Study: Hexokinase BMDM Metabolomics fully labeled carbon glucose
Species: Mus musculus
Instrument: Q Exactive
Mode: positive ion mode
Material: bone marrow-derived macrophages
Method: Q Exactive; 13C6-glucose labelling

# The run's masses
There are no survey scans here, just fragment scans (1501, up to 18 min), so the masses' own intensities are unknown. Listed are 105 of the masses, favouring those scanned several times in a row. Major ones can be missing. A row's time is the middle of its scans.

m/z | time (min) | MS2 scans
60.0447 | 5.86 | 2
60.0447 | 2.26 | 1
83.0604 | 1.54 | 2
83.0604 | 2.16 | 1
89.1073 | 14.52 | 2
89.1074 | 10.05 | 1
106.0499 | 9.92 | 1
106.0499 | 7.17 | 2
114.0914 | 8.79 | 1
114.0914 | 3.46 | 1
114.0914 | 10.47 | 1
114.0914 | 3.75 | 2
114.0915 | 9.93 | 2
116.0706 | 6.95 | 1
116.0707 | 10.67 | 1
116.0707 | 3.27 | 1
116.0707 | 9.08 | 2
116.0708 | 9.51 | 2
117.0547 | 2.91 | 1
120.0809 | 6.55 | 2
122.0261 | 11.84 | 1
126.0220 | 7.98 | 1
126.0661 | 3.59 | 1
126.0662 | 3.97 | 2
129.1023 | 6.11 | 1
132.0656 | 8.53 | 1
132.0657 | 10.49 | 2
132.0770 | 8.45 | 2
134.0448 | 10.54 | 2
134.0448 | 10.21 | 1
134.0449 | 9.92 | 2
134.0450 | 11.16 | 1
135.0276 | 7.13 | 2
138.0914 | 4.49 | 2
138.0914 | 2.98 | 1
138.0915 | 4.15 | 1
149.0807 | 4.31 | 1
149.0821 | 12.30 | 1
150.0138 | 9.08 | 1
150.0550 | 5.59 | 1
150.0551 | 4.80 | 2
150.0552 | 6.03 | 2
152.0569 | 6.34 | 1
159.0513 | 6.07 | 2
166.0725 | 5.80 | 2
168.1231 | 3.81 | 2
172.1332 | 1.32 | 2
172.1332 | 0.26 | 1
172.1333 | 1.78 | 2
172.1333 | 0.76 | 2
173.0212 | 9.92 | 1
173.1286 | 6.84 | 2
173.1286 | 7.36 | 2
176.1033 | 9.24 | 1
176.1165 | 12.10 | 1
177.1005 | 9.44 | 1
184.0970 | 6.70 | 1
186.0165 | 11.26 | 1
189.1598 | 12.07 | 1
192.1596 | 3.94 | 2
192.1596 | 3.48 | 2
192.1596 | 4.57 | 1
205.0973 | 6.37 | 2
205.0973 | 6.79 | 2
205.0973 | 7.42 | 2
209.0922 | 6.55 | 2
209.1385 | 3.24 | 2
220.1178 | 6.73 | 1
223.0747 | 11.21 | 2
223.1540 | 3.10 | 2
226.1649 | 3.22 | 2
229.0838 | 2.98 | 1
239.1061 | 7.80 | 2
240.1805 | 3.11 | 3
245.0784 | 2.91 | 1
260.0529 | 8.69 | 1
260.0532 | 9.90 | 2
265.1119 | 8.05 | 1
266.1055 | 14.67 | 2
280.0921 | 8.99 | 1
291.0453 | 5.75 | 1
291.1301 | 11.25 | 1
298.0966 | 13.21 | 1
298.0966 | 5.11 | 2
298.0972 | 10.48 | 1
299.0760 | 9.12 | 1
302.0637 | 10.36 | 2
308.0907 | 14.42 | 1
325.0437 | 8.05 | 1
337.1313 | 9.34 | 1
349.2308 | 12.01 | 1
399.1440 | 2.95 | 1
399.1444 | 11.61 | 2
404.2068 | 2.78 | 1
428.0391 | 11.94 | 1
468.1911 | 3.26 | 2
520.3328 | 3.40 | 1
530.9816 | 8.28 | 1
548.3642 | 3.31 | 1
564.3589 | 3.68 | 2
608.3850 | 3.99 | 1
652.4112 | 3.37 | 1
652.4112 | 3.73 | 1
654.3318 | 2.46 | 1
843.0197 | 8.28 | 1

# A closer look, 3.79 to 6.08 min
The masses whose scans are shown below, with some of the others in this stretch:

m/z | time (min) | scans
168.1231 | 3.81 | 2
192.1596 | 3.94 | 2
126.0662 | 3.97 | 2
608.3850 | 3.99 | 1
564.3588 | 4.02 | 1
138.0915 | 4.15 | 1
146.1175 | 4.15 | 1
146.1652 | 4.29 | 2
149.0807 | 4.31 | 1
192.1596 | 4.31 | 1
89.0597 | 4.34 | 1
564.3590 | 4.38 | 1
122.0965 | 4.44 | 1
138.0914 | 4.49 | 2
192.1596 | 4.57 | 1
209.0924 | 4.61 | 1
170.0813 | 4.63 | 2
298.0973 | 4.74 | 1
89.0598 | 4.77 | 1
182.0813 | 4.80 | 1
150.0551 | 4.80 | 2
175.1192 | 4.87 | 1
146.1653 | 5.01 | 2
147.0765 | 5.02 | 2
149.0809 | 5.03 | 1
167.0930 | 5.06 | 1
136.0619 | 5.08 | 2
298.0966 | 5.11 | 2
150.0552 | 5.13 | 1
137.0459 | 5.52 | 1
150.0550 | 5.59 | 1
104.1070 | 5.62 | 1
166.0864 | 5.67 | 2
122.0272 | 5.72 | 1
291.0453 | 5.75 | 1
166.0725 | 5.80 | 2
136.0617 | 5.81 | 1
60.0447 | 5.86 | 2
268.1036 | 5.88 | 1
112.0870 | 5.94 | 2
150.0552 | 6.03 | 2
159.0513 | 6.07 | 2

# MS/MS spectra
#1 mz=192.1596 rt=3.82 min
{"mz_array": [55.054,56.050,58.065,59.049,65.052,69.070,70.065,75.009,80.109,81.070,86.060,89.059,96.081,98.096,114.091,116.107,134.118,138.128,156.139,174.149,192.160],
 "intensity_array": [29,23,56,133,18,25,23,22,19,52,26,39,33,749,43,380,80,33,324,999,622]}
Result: [M+H]+ of Triisopropanolamine (C9H21NO3); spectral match. CC(O)CN(CC(C)O)CC(C)O.
Peaks: 59.049: C3H7O+; 81.070: C6H9+; 96.081: C6H10N+; 98.096: C6H12N+; 114.091: C6H12NO+; 116.107: C6H14NO+; 138.128: C9H16N+; 156.139: C9H18NO+; 174.149: C9H20NO2+; 192.160: C9H22NO3+ precursor

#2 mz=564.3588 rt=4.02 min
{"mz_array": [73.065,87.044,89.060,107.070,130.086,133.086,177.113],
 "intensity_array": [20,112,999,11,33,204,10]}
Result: dodecaethylene glycol, OCCOCCOCCOCCOCCOCCOCCOCCOCCOCCOCCOCCO; C24H50O13, [M+NH4]+. No standard was run. Estimated probability 0.95.
Peaks: 87.044: C4H7O2+; 89.060: C4H9O2+; 133.086: C6H13O3+
Possible structures for C24H50O13 [M+NH4]+ (probability): dodecaethylene glycol, OCCOCCOCCOCCOCCOCCOCCOCCOCCOCCOCCOCCO (0.95); not listed (0.05)

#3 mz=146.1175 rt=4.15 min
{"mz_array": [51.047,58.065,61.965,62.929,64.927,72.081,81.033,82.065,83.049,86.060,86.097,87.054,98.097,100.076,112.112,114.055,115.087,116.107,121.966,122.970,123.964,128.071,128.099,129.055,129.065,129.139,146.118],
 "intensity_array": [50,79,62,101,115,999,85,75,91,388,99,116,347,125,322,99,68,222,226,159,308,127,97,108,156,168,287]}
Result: The ion is C7H16NO2+. Estimated probability 0.99.
Peaks: 58.065: C3H8N+; 72.081: C4H10N+; 82.065: C5H8N+; 83.049: C5H7O+; 86.060: C4H8NO+; 86.097: C5H12N+; 98.097: C6H12N+; 100.076: C5H10NO+; 116.107: C6H14NO+; 146.118: C7H16NO2+ precursor

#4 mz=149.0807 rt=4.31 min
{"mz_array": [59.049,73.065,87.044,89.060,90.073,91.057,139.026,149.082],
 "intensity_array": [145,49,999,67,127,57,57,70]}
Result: Likely formula C6H12O4 ([M+H]+, ion C6H13O4+). Estimated probability 0.99.
Peaks: 59.049: C3H7O+; 73.065: C4H9O+; 87.044: C4H7O2+; 89.060: C4H9O2+; 149.082: C6H13O4+ precursor

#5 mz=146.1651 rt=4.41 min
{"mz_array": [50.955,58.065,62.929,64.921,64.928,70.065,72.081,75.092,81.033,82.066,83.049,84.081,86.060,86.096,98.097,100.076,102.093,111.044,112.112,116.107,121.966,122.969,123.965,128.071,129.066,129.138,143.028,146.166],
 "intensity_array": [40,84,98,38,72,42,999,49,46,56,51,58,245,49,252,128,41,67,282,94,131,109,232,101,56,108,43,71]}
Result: The ion is C7H20N3+. A better scan would help confirm this.

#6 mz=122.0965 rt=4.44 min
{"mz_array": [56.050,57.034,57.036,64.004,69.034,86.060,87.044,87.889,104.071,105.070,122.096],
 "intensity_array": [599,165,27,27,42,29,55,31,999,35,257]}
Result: The ion is C8H12N+.

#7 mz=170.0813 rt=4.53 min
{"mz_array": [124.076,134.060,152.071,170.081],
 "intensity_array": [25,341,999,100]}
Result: [M+H]+ of C8H11NO3; probably pyridoxine, Cc1ncc(CO)c(CO)c1O or a near isomer. Estimated probability 0.85.
Peaks: 134.060: C8H8NO+; 152.071: C8H10NO2+; 170.081: C8H12NO3+ precursor
Possible structures for C8H11NO3 [M+H]+ (probability): pyridoxine, Cc1ncc(CO)c(CO)c1O (0.45); not listed (0.55)

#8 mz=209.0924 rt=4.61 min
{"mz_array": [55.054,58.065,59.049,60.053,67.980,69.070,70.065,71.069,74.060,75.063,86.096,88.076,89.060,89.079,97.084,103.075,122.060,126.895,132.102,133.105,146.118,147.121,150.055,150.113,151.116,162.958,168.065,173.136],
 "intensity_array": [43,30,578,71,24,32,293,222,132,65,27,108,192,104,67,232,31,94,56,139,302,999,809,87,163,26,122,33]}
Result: Tentative composition C10H13N2O3+. The call may need more than this one scan. Estimated probability 0.69.
Peaks: 55.054: C4H7+; 59.049: C3H7O+; 70.065: C4H8N+; 74.060: C3H8NO+; 88.076: C4H10NO+; 89.060: C4H9O2+; 150.055: C8H8NO2+; 168.065: C8H10NO3+

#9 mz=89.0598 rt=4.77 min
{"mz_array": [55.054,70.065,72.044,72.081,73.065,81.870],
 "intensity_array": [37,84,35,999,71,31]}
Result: Likely formula C4H8O2 ([M+H]+, ion C4H9O2+). Much of the strong signal is not assigned to this ion.

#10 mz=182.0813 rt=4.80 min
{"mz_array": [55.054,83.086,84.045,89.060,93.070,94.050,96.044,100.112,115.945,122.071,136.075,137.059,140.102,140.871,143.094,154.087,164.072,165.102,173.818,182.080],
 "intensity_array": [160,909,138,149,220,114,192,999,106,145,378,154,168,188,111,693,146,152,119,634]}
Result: The ion is C9H12NO3+. Estimated probability 1.00.
Peaks: 55.054: C4H7+; 83.086: C6H11+; 84.045: C4H6NO+; 89.060: C4H9O2+; 93.070: C7H9+; 94.050: C2H8NO3+; 96.044: C5H6NO+; 136.075: C8H10NO+; 137.059: C8H9O2+; 154.087: C8H12NO2+; 164.072: C9H10NO2+; 182.080: C9H12NO3+ precursor
Possible structures for C9H11NO3 [M+H]+ (probability): Tyrosine, NC(Cc1ccc(O)cc1)C(=O)O (0.13); CC12C(=O)N=C(O)C1C1CCC2O1 (0.05); not listed (0.82)

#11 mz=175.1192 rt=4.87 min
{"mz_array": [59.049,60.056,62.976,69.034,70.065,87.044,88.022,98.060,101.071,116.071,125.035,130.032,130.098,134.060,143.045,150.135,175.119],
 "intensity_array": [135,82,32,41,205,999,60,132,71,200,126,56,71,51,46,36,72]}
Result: Likely formula C6H14N4O2 ([M+H]+, ion C6H15N4O2+). Estimated probability 0.93.
Peaks: 59.049: C3H7O+; 69.034: C4H5O+; 70.065: C4H8N+; 87.044: C4H7O2+; 98.060: C5H8NO+; 101.071: C4H9N2O+; 116.071: C5H10NO2+; 130.098: C5H12N3O+; 175.119: C6H15N4O2+ precursor
Possible structures for C6H14N4O2 [M+H]+ (probability): Arginine, NC(N)=NCCCC(N)C(=O)O (0.24); not listed (0.76)

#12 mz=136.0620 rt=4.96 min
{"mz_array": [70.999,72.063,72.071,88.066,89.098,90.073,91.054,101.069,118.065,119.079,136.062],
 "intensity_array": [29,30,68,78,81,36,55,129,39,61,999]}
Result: The ion is C5H6N5+. A better scan would help confirm this.

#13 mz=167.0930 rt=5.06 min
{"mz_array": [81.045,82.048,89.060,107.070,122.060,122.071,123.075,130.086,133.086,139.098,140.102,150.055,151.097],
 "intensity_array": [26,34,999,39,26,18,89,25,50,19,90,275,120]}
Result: The ion is C7H11N4O+. A better scan would help confirm this.

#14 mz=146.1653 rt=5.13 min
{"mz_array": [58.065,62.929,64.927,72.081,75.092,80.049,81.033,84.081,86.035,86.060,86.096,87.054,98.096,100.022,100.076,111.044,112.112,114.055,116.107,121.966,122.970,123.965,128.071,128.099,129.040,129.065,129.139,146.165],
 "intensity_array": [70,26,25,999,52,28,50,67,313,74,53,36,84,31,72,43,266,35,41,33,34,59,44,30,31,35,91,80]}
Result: [M+H]+ of C7H19N3; probably spermidine, NCCCCNCCCN or a near isomer. Estimated probability 0.90. Class: Organonitrogen compounds.
Peaks: 58.065: C3H8N+; 72.081: C4H10N+; 75.092: C3H11N2+; 86.096: C5H12N+; 129.139: C7H17N2+; 146.165: C7H20N3+ precursor
Possible structures for C7H19N3 [M+H]+ (probability): spermidine, NCCCCNCCCN (0.45); not listed (0.55)

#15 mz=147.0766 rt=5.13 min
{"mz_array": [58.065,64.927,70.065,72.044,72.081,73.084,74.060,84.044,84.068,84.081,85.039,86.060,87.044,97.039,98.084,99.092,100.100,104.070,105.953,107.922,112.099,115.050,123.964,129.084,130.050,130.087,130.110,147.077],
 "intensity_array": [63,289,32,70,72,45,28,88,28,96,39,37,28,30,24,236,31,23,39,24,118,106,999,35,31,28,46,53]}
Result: Likely formula C5H10N2O3 ([M+H]+, ion C5H11N2O3+). Much of the strong signal is not assigned to this ion.

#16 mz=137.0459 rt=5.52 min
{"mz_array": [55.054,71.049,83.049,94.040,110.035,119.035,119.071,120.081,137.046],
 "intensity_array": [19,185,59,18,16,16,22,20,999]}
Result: The ion is C5H5N4O+. A better scan would help confirm this.

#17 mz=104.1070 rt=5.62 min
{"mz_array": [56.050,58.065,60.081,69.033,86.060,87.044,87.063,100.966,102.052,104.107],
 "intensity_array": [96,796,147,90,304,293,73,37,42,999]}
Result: [M]+ of C5H14NO; probably Choline, C[N+](C)(C)CCO or a near isomer. Estimated probability 0.79. Class: Organonitrogen compounds.
Peaks: 56.050: C3H6N+; 58.065: C3H8N+; 60.081: C3H10N+; 104.107: C5H14NO+ precursor
Possible structures for C5H14NO [M]+ (probability): Choline, C[N+](C)(C)CCO (0.47); not listed (0.53)

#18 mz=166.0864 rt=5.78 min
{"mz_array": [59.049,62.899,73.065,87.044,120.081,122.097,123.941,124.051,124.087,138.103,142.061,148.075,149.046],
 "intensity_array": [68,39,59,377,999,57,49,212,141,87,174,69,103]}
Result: Likely formula C9H11NO2 ([M+H]+, ion C9H12NO2+). Estimated probability 0.94.
Peaks: 59.049: C3H7O+; 73.065: C4H9O+; 87.044: C4H7O2+; 120.081: C8H10N+; 122.097: C8H12N+; 148.075: C9H10NO+

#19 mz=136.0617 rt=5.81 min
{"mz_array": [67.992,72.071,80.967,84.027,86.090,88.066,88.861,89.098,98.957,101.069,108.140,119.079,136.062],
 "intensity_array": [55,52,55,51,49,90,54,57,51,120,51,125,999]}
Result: Tentative composition C5H6N5+.

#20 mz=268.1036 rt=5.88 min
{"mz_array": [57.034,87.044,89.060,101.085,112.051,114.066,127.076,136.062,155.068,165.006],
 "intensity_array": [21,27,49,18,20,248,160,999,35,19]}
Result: [M+H]+ of C10H13N5O4; a weak lead is Adenosine, Nc1ncnc2c1ncn2C1OC(CO)C(O)C1O or something close to it. Estimated probability 0.53.
Peaks: 89.060: C4H9O2+; 114.066: C4H8N3O+; 127.076: C7H11O2+; 136.062: C5H6N5+
Possible structures for C10H13N5O4 [M+H]+ (probability): Adenosine, Nc1ncnc2c1ncn2C1OC(CO)C(O)C1O (0.30); not listed (0.70)

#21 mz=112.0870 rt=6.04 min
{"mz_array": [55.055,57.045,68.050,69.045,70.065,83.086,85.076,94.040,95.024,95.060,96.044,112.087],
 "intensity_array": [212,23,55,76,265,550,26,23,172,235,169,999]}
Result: Likely formula C5H9N3 ([M+H]+, ion C5H10N3+).

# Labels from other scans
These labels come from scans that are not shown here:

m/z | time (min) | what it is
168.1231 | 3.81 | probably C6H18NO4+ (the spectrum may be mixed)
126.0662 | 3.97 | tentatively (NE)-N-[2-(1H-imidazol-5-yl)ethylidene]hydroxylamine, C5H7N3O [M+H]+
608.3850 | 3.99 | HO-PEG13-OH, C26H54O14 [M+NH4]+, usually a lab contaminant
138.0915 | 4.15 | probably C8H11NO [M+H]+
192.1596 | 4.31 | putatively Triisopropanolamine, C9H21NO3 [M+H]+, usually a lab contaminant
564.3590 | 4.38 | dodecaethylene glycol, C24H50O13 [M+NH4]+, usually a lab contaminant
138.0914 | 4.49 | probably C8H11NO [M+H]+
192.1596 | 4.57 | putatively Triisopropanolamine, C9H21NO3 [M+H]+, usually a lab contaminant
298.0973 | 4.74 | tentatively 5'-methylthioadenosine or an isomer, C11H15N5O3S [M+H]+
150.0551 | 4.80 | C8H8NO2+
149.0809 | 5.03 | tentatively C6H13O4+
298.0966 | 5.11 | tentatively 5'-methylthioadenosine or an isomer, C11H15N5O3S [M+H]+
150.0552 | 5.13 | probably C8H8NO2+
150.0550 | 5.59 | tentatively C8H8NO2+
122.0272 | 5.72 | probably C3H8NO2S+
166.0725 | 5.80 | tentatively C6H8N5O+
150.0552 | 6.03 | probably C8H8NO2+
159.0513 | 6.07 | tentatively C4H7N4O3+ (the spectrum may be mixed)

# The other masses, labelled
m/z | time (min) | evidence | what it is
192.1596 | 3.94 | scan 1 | putatively Triisopropanolamine, C9H21NO3 [M+H]+, usually a lab contaminant
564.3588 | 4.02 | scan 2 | dodecaethylene glycol, C24H50O13 [M+NH4]+, usually a lab contaminant
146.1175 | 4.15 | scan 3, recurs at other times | C7H16NO2+ (perhaps background, or a peak's tail)
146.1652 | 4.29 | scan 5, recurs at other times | probably C7H20N3+ (perhaps background, or a peak's tail)
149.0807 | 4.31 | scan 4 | probably C6H12O4 [M+H]+
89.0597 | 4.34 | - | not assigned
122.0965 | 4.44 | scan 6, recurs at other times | probably C8H12N+ (perhaps background, or a peak's tail)
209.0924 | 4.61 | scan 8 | tentatively C10H13N2O3+
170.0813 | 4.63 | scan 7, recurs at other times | likely pyridoxine or an isomer, C8H11NO3 [M+H]+ (perhaps background, or a peak's tail)
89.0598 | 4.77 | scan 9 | probably C4H8O2 [M+H]+ (the spectrum may be mixed)
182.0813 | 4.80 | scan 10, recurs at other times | C9H12NO3+ (perhaps background, or a peak's tail)
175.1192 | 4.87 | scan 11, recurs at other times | probably C6H14N4O2 [M+H]+ (perhaps background, or a peak's tail)
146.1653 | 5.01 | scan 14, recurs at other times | likely spermidine or an isomer, C7H19N3 [M+H]+ (perhaps background, or a peak's tail)
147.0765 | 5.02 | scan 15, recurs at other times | probably C5H10N2O3 [M+H]+ (the spectrum may be mixed) (perhaps background, or a peak's tail)
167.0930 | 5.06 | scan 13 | probably C7H11N4O+
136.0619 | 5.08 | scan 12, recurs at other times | probably C5H6N5+ (perhaps background, or a peak's tail)
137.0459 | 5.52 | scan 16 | probably C5H5N4O+
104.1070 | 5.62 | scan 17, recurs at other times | likely Choline or an isomer, C5H14NO [M]+ (perhaps background, or a peak's tail)
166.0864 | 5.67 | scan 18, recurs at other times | probably C9H11NO2 [M+H]+ (perhaps background, or a peak's tail)
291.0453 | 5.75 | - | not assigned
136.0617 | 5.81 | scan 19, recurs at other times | tentatively C5H6N5+ (perhaps background, or a peak's tail)
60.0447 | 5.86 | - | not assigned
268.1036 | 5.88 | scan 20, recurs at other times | tentatively Adenosine or an isomer, C10H13N5O4 [M+H]+ (perhaps background, or a peak's tail)
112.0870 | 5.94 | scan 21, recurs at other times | probably C5H9N3 [M+H]+ (perhaps background, or a peak's tail)